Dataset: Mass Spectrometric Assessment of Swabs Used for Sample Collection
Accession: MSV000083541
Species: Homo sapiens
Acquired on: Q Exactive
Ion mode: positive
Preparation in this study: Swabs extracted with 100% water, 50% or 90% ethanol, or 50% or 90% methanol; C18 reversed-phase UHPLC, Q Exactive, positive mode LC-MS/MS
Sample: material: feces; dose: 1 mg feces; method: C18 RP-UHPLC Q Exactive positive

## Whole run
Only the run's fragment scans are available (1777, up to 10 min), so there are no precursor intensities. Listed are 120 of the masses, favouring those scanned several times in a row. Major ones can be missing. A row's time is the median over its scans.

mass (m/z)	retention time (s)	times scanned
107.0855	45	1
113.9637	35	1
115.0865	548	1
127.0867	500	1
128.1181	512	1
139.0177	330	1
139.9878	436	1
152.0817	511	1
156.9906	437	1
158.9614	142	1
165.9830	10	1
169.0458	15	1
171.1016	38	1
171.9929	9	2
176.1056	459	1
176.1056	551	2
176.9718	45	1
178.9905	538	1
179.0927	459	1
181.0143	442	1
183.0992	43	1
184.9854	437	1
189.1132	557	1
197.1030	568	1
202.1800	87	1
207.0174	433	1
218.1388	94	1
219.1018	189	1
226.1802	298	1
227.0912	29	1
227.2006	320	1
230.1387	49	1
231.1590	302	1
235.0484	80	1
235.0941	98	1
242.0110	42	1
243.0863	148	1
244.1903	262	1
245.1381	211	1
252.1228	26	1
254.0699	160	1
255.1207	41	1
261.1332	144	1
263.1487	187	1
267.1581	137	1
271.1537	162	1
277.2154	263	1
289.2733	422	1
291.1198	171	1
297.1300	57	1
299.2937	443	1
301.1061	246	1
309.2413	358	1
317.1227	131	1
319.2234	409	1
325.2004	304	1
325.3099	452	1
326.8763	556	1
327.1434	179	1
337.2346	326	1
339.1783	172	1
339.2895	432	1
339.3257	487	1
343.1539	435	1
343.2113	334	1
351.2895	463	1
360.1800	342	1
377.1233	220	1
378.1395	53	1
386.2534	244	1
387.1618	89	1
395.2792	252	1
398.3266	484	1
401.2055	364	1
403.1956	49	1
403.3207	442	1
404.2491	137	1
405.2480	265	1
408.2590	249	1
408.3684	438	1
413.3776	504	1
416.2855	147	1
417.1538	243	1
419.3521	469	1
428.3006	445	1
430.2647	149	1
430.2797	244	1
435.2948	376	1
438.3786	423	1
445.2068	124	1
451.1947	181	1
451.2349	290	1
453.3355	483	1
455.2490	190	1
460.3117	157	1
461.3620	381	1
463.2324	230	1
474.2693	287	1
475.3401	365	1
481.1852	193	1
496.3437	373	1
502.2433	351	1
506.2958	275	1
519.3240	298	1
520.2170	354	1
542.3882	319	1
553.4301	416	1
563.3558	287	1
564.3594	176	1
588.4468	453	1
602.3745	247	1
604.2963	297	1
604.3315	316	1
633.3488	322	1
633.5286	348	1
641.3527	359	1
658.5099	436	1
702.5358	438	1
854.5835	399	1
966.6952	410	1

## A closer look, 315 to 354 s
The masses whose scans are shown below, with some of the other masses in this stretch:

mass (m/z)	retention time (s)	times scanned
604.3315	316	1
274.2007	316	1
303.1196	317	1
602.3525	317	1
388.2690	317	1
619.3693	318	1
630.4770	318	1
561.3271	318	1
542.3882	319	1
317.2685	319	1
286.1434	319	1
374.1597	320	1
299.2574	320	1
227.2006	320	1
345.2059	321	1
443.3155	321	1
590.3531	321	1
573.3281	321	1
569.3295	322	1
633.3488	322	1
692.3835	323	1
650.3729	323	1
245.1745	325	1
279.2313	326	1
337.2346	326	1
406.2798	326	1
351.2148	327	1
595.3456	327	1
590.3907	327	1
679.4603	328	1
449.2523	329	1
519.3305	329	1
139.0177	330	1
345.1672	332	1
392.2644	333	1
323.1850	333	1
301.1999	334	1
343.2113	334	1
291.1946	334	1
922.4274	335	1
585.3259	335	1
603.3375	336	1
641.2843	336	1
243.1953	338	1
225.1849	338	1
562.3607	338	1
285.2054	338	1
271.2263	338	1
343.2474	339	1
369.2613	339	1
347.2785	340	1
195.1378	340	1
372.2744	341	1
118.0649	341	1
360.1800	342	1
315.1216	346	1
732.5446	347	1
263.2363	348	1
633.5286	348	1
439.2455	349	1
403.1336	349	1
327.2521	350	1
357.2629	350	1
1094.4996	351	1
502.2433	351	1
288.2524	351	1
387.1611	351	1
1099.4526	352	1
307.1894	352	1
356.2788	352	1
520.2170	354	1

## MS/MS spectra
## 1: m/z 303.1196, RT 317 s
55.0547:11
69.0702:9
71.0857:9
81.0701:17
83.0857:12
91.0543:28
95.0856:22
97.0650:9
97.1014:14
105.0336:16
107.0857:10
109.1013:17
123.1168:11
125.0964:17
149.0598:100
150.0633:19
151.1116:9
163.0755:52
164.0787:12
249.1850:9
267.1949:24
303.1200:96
Tentative composition C15H20NaO5+.
Assigned peaks:
303.1200: precursor
163.0755: C10H11O2+
151.1116: C10H15O+
149.0598: C9H9O2+
125.0964: C8H13O+
123.1168: C9H15+
109.1013: C8H13+
107.0857: C8H11+
105.0336: C7H5O+
97.1014: C7H13+
97.0650: C6H9O+
95.0856: C7H11+
91.0543: C7H7+
83.0857: C6H11+
81.0701: C6H9+
71.0857: C5H11+
69.0702: C5H9+
55.0547: C4H7+

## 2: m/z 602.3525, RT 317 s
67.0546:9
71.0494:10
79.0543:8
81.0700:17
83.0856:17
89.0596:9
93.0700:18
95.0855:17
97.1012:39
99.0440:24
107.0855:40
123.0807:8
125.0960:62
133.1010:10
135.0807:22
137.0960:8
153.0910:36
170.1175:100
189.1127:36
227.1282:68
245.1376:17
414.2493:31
Tentative composition C30H52NO11+. Another ion of the same compound would help confirm this.
Assigned peaks:
414.2493: C21H36NO7+
245.1376: C12H21O5+
227.1282: C12H19O4+
189.1127: C9H17O4+
170.1175: C9H16NO2+
153.0910: C9H13O2+
137.0960: C9H13O+
135.0807: C9H11O+
133.1010: C10H13+
125.0960: C8H13O+
123.0807: C8H11O+
107.0855: C8H11+
99.0440: C5H7O2+
97.1012: C7H13+
95.0855: C7H11+
93.0700: C7H9+
89.0596: C4H9O2+
83.0856: C6H11+
81.0700: C6H9+
79.0543: C6H7+
71.0494: C4H7O+
67.0546: C5H7+

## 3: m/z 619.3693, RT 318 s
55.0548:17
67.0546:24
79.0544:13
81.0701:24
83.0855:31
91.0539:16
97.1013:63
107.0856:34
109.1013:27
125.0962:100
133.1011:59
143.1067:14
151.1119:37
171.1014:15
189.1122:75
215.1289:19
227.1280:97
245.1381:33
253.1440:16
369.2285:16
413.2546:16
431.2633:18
Tentative formulas, best first: C31H55O12+ 0.51. If right, neutral C31H54O12, [M+H]+. Assuming C31H55O12+: assigned ions: 431.2633 C22H39O8+, 413.2546 C22H37O7+, 369.2285 C20H33O6+, 253.1440 C14H21O4+, 245.1381 C12H21O5+, 227.1280 C12H19O4+, 215.1289 C11H19O4+, 189.1122 C9H17O4+, 171.1014 C9H15O3+, 151.1119 C10H15O+, 143.1067 C8H15O2+, 133.1011 C10H13+, 125.0962 C8H13O+, 109.1013 C8H13+, 107.0856 C8H11+, 97.1013 C7H13+, 91.0539 C7H7+, 83.0855 C6H11+, 81.0701 C6H9+, 79.0544 C6H7+, 67.0546 C5H7+, 55.0548 C4H7+.

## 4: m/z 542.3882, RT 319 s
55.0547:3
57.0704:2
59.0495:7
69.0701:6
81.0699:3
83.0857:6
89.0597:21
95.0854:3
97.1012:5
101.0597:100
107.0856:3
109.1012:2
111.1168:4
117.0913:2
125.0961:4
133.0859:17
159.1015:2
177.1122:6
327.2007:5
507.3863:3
Tentative composition C26H56NO10+.
Assigned peaks:
327.2007: C14H31O8+
177.1122: C8H17O4+
133.0859: C6H13O3+
125.0961: C8H13O+
111.1168: C8H15+
101.0597: C5H9O2+
97.1012: C7H13+
89.0597: C4H9O2+
83.0857: C6H11+
69.0701: C5H9+
59.0495: C3H7O+

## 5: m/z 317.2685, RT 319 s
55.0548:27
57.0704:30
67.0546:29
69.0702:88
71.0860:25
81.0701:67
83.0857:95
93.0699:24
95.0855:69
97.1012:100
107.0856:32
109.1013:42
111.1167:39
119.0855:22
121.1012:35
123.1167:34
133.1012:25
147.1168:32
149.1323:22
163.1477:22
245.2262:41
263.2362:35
[M+H]+ of C18H36O4; probably 9,10-Dihydroxystearic acid, CCCCCCCCC(O)C(O)CCCCCCCC(=O)O or a near isomer. Likely class: Fatty Acyls.
Assigned peaks:
263.2362: C18H31O+ (3 H2O lost)
245.2262: C18H29+
163.1477: C12H19+
149.1323: C11H17+
147.1168: C11H15+
133.1012: C10H13+
123.1167: C9H15+
121.1012: C9H13+
119.0855: C9H11+
111.1167: C8H15+
109.1013: C8H13+
107.0856: C8H11+
97.1012: C7H13+
95.0855: C7H11+
93.0699: C7H9+
83.0857: C6H11+
81.0701: C6H9+
71.0860: C5H11+
69.0702: C5H9+
67.0546: C5H7+
57.0704: C4H9+
55.0548: C4H7+

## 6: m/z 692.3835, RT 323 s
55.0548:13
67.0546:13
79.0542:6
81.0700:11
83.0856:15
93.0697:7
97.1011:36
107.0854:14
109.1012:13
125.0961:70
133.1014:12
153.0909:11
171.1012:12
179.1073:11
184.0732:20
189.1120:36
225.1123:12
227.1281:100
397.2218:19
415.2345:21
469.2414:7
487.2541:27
By mass alone: 133.1014 C10H13+, 109.1012 C8H13+, 107.0854 C8H11+, 97.1011 C7H13+, 93.0697 C7H9+, 83.0856 C6H11+, 81.0700 C6H9+, 79.0542 C6H7+, 67.0546 C5H7+, 55.0548 C4H7+. Tentative formulas, best first: C33H58NO14+ 0.48.

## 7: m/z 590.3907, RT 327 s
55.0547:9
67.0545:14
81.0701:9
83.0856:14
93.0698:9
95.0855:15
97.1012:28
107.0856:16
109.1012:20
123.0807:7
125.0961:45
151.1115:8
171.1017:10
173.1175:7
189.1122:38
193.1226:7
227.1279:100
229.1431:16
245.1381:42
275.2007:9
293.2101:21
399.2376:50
By mass alone: 173.1175 C9H17O3+, 123.0807 C8H11O+, 109.1012 C8H13+, 107.0856 C8H11+, 97.1012 C7H13+, 95.0855 C7H11+, 93.0698 C7H9+, 83.0856 C6H11+, 81.0701 C6H9+, 67.0545 C5H7+, 55.0547 C4H7+. Tentative formulas, best first: C30H56NO10+ 0.39.

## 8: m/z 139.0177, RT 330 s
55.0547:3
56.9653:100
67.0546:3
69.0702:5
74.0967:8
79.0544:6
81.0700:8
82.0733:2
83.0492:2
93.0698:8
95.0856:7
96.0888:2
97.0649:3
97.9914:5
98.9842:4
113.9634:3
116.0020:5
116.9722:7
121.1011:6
Likely calcium adduct ion: CaC4H7N2O+.

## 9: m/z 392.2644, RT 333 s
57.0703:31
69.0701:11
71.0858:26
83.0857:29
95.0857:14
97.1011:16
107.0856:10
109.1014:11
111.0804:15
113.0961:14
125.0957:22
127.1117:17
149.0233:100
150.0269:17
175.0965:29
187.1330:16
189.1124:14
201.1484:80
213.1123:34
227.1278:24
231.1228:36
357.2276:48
Tentative composition C19H38NO7+.
Assigned peaks:
357.2276: C19H33O6+ (H2O + NH3 lost)
231.1228: C11H19O5+
213.1123: C11H17O4+
201.1484: C11H21O3+
189.1124: C9H17O4+
187.1330: C10H19O3+
175.0965: C8H15O4+
149.0233: C8H5O3+
127.1117: C8H15O+
125.0957: C8H13O+
113.0961: C7H13O+
111.0804: C7H11O+
109.1014: C8H13+
107.0856: C8H11+
97.1011: C7H13+
95.0857: C7H11+
83.0857: C6H11+
71.0858: C5H11+
69.0701: C5H9+
57.0703: C4H9+

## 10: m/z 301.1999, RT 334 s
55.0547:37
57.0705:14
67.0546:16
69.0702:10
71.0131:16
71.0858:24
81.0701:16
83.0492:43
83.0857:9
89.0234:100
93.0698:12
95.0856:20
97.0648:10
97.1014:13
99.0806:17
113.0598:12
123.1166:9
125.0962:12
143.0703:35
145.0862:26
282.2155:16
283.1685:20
Tentative composition C16H29O5+. This scan alone may not settle the call.
Assigned peaks:
145.0862: C7H13O3+
143.0703: C7H11O3+
125.0962: C8H13O+
123.1166: C9H15+
113.0598: C6H9O2+
99.0806: C6H11O+
97.1014: C7H13+
97.0648: C6H9O+
95.0856: C7H11+
93.0698: C7H9+
89.0234: C3H5O3+
83.0857: C6H11+
83.0492: C5H7O+
81.0701: C6H9+
71.0858: C5H11+
71.0131: C3H3O2+
69.0702: C5H9+
67.0546: C5H7+
57.0705: C4H9+
55.0547: C4H7+

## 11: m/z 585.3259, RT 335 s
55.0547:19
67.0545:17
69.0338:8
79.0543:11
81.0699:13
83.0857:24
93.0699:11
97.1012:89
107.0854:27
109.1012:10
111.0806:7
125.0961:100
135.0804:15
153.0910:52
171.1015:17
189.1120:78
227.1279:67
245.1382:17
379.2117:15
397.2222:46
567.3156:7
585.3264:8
Tentative composition C30H49O11+.
Assigned peaks:
585.3264: precursor
567.3156: C30H47O10+ (H2O lost)
397.2222: C21H33O7+
379.2117: C21H31O6+
245.1382: C12H21O5+
227.1279: C12H19O4+
189.1120: C9H17O4+
171.1015: C9H15O3+
153.0910: C9H13O2+
135.0804: C9H11O+
125.0961: C8H13O+
111.0806: C7H11O+
109.1012: C8H13+
107.0854: C8H11+
97.1012: C7H13+
93.0699: C7H9+
83.0857: C6H11+
81.0699: C6H9+
79.0543: C6H7+
69.0338: C4H5O+
67.0545: C5H7+
55.0547: C4H7+

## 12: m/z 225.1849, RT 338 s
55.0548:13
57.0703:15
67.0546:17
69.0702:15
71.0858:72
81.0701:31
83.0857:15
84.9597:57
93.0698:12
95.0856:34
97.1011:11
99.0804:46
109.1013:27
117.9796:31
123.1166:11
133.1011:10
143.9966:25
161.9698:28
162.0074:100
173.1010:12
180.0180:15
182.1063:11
Composition C14H25O2+; not identified further. Another ion of the same compound would help confirm this.
Assigned peaks:
123.1166: C9H15+
109.1013: C8H13+
99.0804: C6H11O+
97.1011: C7H13+
95.0856: C7H11+
93.0698: C7H9+
83.0857: C6H11+
81.0701: C6H9+
71.0858: C5H11+
69.0702: C5H9+
67.0546: C5H7+
57.0703: C4H9+
55.0548: C4H7+

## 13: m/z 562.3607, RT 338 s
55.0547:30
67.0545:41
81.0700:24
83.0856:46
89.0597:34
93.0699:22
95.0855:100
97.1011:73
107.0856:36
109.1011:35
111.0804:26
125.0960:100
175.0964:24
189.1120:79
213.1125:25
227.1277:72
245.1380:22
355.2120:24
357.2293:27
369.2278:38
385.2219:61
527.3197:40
Tentative composition C28H52NO10+.
Assigned peaks:
527.3197: C28H47O9+ (H2O + NH3 lost)
385.2219: C20H33O7+
369.2278: C20H33O6+
357.2293: C19H33O6+
355.2120: C19H31O6+
245.1380: C12H21O5+
227.1277: C12H19O4+
213.1125: C11H17O4+
189.1120: C9H17O4+
175.0964: C8H15O4+
125.0960: C8H13O+
111.0804: C7H11O+
109.1011: C8H13+
107.0856: C8H11+
97.1011: C7H13+
95.0855: C7H11+
93.0699: C7H9+
89.0597: C4H9O2+
83.0856: C6H11+
81.0700: C6H9+
67.0545: C5H7+
55.0547: C4H7+

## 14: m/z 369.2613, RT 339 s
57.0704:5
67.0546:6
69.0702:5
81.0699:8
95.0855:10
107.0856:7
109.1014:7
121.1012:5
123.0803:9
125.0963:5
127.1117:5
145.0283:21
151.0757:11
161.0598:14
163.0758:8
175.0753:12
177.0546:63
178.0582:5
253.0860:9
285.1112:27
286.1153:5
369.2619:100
Composition C19H38NaO5+; not identified further. Another ion of the same compound would help confirm this.

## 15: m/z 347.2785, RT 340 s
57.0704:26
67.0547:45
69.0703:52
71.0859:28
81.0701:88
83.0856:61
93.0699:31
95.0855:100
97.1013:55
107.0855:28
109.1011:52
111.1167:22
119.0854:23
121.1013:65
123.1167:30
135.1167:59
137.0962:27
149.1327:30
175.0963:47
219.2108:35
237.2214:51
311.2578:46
Likely the lipid MG 16:0;O (C19H38O5, [M+H]+).
Assigned peaks:
311.2578: C19H35O3+ (2 H2O lost)
237.2214: C16H29O+
219.2108: C16H27+
175.0963: C8H15O4+
149.1327: C11H17+
137.0962: C9H13O+
135.1167: C10H15+
123.1167: C9H15+
121.1013: C9H13+
119.0854: C9H11+
111.1167: C8H15+
109.1011: C8H13+
107.0855: C8H11+
97.1013: C7H13+
95.0855: C7H11+
93.0699: C7H9+
83.0856: C6H11+
81.0701: C6H9+
71.0859: C5H11+
69.0703: C5H9+
67.0547: C5H7+
57.0704: C4H9+

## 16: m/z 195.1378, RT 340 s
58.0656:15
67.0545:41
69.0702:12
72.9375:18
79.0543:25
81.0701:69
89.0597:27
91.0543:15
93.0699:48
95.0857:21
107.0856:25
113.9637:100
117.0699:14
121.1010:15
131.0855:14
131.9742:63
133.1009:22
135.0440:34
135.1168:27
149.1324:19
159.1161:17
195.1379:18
Composition C12H19O2+; not identified further.
Assigned peaks:
195.1379: precursor
159.1161: C12H15+ (2 H2O lost)
149.1324: C11H17+ (CH2O2 lost)
135.1168: C10H15+ (C2H4O2 lost)
133.1009: C10H13+ (C2H6O2 lost)
131.0855: C10H11+
121.1010: C9H13+ (C3H6O2 lost)
117.0699: C9H9+
107.0856: C8H11+ (C4H8O2 lost)
95.0857: C7H11+
93.0699: C7H9+
91.0543: C7H7+
81.0701: C6H9+
79.0543: C6H7+
69.0702: C5H9+
67.0545: C5H7+

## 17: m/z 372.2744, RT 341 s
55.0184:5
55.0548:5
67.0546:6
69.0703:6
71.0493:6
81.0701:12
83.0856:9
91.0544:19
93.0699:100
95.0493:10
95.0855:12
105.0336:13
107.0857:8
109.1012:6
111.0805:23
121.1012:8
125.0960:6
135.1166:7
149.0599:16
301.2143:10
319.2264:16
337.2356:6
Ion C20H38NO5+, likely [M+NH4]+ of C20H34O5; structure open.
Assigned peaks:
337.2356: C20H33O4+ (H2O + NH3 lost)
319.2264: C20H31O3+ (2 H2O + NH3 lost)
149.0599: C9H9O2+
135.1166: C10H15+
125.0960: C8H13O+
121.1012: C9H13+
111.0805: C7H11O+
109.1012: C8H13+
107.0857: C8H11+
105.0336: C7H5O+
95.0855: C7H11+
95.0493: C6H7O+
93.0699: C7H9+
91.0544: C7H7+
83.0856: C6H11+
81.0701: C6H9+
71.0493: C4H7O+
69.0703: C5H9+
67.0546: C5H7+
55.0548: C4H7+
55.0184: C3H3O+

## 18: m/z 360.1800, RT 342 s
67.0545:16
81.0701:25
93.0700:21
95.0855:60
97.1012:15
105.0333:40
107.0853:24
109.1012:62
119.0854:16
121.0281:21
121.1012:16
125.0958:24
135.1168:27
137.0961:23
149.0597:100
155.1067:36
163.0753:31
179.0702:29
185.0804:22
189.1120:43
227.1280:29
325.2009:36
Tentative composition C20H26NO5+.
Assigned peaks:
227.1280: C12H19O4+
189.1120: C9H17O4+
185.0804: C9H13O4+
179.0702: C10H11O3+
163.0753: C10H11O2+
155.1067: C9H15O2+
149.0597: C9H9O2+
137.0961: C9H13O+
135.1168: C10H15+
125.0958: C8H13O+
121.1012: C9H13+
121.0281: C7H5O2+
119.0854: C9H11+
109.1012: C8H13+
107.0853: C8H11+
105.0333: C7H5O+
97.1012: C7H13+
95.0855: C7H11+
93.0700: C7H9+
81.0701: C6H9+
67.0545: C5H7+

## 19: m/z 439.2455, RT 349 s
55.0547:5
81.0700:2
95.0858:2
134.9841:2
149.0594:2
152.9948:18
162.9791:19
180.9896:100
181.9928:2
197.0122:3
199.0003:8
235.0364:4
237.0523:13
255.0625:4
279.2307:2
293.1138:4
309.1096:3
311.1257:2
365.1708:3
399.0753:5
Ion C20H40O8P+, likely [M+H]+ of C20H39O8P; structure open.
Candidates for C20H39O8P [M+H]+, with the chance of each:
0.12 CCCCOC(=O)C(CC(=O)OCCCCO)P(=O)(OCCCC)OCCCC (in silico)
0.03 CCCCOC(=O)C(CC(=O)OCC(O)CC)P(=O)(OCCCC)OCCCC (in silico)
0.85 none of these
Assigned peaks:
255.0625: C8H16O7P+
237.0523: C8H14O6P+
235.0364: C8H12O6P+
199.0003: C4H8O7P+
180.9896: C4H6O6P+
162.9791: C4H4O5P+
152.9948: C3H6O5P+
55.0547: C4H7+

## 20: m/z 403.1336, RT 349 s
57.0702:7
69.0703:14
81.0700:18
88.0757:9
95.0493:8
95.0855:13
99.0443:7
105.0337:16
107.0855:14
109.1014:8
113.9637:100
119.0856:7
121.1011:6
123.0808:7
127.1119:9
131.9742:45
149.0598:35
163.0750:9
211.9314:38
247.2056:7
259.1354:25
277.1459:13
Likely iron adduct ion: FeC16H31N2O4S+. This scan alone may not settle the call.

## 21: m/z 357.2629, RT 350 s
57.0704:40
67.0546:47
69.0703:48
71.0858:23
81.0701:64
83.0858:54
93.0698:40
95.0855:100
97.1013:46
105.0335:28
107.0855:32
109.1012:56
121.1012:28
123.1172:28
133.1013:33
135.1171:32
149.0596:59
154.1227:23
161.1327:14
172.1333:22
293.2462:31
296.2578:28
Neutral losses: CH2O2 + H2O to 293.2462. By mass alone: 161.1327 C12H17+, 135.1171 C10H15+, 133.1013 C10H13+, 123.1172 C9H15+, 121.1012 C9H13+, 109.1012 C8H13+, 107.0855 C8H11+, 97.1013 C7H13+, 95.0855 C7H11+, 93.0698 C7H9+, 83.0858 C6H11+, 81.0701 C6H9+, 71.0858 C5H11+, 69.0703 C5H9+, 67.0546 C5H7+, 57.0704 C4H9+.

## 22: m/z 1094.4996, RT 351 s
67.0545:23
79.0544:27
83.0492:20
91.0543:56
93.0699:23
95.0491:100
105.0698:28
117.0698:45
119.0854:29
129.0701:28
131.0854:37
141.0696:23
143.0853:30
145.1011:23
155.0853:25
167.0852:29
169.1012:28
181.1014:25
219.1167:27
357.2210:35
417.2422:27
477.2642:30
By mass alone: 169.1012 C13H13+, 155.0853 C12H11+, 145.1011 C11H13+, 143.0853 C11H11+, 141.0696 C11H9+, 131.0854 C10H11+, 129.0701 C10H9+, 119.0854 C9H11+, 117.0698 C9H9+, 105.0698 C8H9+, 93.0699 C7H9+, 91.0543 C7H7+, 79.0544 C6H7+, 67.0545 C5H7+.

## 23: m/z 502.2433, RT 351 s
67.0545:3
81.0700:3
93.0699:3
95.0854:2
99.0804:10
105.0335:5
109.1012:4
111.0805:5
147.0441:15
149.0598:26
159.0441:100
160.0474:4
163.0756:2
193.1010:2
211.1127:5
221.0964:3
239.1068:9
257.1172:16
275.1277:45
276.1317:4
Tentative formulas, best first: C27H36NO8+ 0.66. If right, neutral C27H32O8, [M+NH4]+. Assuming C27H36NO8+: assigned ions: 275.1277 C16H19O4+, 257.1172 C16H17O3+, 239.1068 C16H15O2+, 211.1127 C15H15O+, 159.0441 C10H7O2+, 149.0598 C9H9O2+, 147.0441 C9H7O2+, 111.0805 C7H11O+, 109.1012 C8H13+, 105.0335 C7H5O+, 99.0804 C6H11O+.

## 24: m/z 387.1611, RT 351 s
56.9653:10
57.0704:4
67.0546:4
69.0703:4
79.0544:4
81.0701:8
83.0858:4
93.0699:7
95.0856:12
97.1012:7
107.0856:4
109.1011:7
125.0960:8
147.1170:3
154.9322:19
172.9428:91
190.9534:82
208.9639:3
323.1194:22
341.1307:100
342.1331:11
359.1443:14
By mass alone: 109.1011 C8H13+, 97.1012 C7H13+, 95.0856 C7H11+, 93.0699 C7H9+, 81.0701 C6H9+.

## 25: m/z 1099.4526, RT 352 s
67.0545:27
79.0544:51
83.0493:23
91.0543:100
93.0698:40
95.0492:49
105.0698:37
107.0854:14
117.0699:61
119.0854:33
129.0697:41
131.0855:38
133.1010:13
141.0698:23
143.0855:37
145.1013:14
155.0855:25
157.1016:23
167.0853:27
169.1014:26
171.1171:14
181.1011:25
By mass alone: 171.1171 C13H15+, 169.1014 C13H13+, 157.1016 C12H13+, 155.0855 C12H11+, 145.1013 C11H13+, 143.0855 C11H11+, 141.0698 C11H9+, 133.1010 C10H13+, 131.0855 C10H11+, 129.0697 C10H9+, 119.0854 C9H11+, 117.0699 C9H9+, 107.0854 C8H11+, 105.0698 C8H9+, 93.0698 C7H9+, 91.0543 C7H7+, 83.0493 C5H7O+, 79.0544 C6H7+, 67.0545 C5H7+.

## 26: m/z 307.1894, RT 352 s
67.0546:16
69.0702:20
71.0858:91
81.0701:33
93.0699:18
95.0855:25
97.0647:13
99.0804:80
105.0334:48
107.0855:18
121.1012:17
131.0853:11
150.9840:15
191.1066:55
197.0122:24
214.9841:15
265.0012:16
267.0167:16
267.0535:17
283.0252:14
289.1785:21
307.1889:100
Composition C18H27O4+; not identified further.
Assigned peaks:
307.1889: precursor
289.1785: C18H25O3+ (H2O lost)
191.1066: C12H15O2+
131.0853: C10H11+
121.1012: C9H13+
107.0855: C8H11+
105.0334: C7H5O+
99.0804: C6H11O+
97.0647: C6H9O+
95.0855: C7H11+
93.0699: C7H9+
81.0701: C6H9+
71.0858: C5H11+
69.0702: C5H9+
67.0546: C5H7+

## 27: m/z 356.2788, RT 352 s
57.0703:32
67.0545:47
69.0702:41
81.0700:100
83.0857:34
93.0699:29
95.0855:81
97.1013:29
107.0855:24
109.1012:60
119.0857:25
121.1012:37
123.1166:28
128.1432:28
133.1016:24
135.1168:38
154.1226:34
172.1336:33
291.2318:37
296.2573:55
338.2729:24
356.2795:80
Composition C20H38NO4+; not identified further.
Assigned peaks:
356.2795: precursor
296.2573: C18H34NO2+ (C2H4O2 lost)
291.2318: C19H31O2+
172.1336: C9H18NO2+
154.1226: C9H16NO+
135.1168: C10H15+
133.1016: C10H13+
128.1432: C8H18N+
123.1166: C9H15+
121.1012: C9H13+
119.0857: C9H11+
109.1012: C8H13+
107.0855: C8H11+
97.1013: C7H13+
95.0855: C7H11+
93.0699: C7H9+
83.0857: C6H11+
81.0700: C6H9+
69.0702: C5H9+
67.0545: C5H7+
57.0703: C4H9+

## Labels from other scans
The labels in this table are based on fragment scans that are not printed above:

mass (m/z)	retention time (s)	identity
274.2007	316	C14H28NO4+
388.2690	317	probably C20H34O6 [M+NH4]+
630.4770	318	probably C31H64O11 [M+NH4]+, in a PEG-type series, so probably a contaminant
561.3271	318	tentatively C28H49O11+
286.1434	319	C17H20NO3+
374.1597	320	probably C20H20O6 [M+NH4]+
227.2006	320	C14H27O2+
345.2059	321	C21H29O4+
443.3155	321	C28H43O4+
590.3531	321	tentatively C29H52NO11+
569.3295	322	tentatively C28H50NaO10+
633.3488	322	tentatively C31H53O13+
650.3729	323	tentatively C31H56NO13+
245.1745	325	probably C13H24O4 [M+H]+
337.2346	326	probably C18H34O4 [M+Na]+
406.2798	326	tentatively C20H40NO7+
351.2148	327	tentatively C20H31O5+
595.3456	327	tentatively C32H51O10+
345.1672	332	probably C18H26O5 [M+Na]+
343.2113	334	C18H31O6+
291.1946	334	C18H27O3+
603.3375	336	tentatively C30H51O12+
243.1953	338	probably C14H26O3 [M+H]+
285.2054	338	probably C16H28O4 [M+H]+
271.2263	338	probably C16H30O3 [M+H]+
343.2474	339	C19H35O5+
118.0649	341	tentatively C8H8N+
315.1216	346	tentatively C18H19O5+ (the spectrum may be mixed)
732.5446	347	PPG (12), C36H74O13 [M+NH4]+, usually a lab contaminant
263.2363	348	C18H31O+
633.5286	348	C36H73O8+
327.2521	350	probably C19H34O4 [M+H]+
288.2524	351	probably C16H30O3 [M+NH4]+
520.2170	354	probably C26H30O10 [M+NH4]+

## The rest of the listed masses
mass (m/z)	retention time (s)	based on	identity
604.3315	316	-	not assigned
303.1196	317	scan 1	tentatively C15H20NaO5+
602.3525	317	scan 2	tentatively C30H52NO11+
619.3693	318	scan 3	not assigned
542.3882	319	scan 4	tentatively C26H56NO10+
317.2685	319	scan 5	likely 9,10-Dihydroxystearic acid or an isomer, C18H36O4 [M+H]+
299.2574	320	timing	probably [M+H-H2O]+ of the molecule that gives 317.2685 (likely 9,10-Dihydroxystearic acid or an isomer)
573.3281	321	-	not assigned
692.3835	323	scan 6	not assigned
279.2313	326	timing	probably [M+H-2H2O]+ of the molecule that gives 337.2346 (C18H34O4)
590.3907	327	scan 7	not assigned
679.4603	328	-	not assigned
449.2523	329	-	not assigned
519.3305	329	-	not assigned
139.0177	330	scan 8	probably a calcium adduct ion
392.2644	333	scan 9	tentatively C19H38NO7+
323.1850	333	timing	probably [M+H]+ of the molecule that gives 345.1672 (C18H26O5)
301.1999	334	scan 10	tentatively C16H29O5+
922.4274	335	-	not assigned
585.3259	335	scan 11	tentatively C30H49O11+
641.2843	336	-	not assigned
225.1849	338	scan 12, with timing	probably [M+H-H2O]+ of the molecule that gives 243.1953 (C14H26O3)
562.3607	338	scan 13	tentatively C28H52NO10+
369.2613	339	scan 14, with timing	probably [M+Na]+ of the molecule that gives 347.2785 (likely MG 16:0;O)
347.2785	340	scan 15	likely MG 16:0;O, C19H38O5 [M+H]+
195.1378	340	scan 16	C12H19O2+
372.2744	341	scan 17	probably C20H34O5 [M+NH4]+
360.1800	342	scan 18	tentatively C20H26NO5+
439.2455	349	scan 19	probably C20H39O8P [M+H]+
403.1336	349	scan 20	probably an iron adduct ion
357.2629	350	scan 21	not assigned
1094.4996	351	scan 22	not assigned
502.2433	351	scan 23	not assigned
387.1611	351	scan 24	not assigned
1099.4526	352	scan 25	not assigned
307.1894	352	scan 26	C18H27O4+
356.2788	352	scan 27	C20H38NO4+

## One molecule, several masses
- At 319 s, 2 masses probably come from one molecule, likely 9,10-Dihydroxystearic acid or an isomer (C18H36O4): 317.2685 [M+H]+ and 299.2574 [M+H-H2O]+.
- At 326 s, 2 masses probably come from one molecule, C18H34O4: 337.2346 [M+Na]+ and 279.2313 [M+H-2H2O]+.
- At 332 s, 2 masses probably come from one molecule, C18H26O5: 345.1672 [M+Na]+ and 323.1850 [M+H]+.
- At 338 s, 2 masses probably come from one molecule, C14H26O3: 243.1953 [M+H]+ and 225.1849 [M+H-H2O]+.
- At 340 s, 2 masses probably come from one molecule, likely MG 16:0;O (C19H38O5): 347.2785 [M+H]+ and 369.2613 [M+Na]+.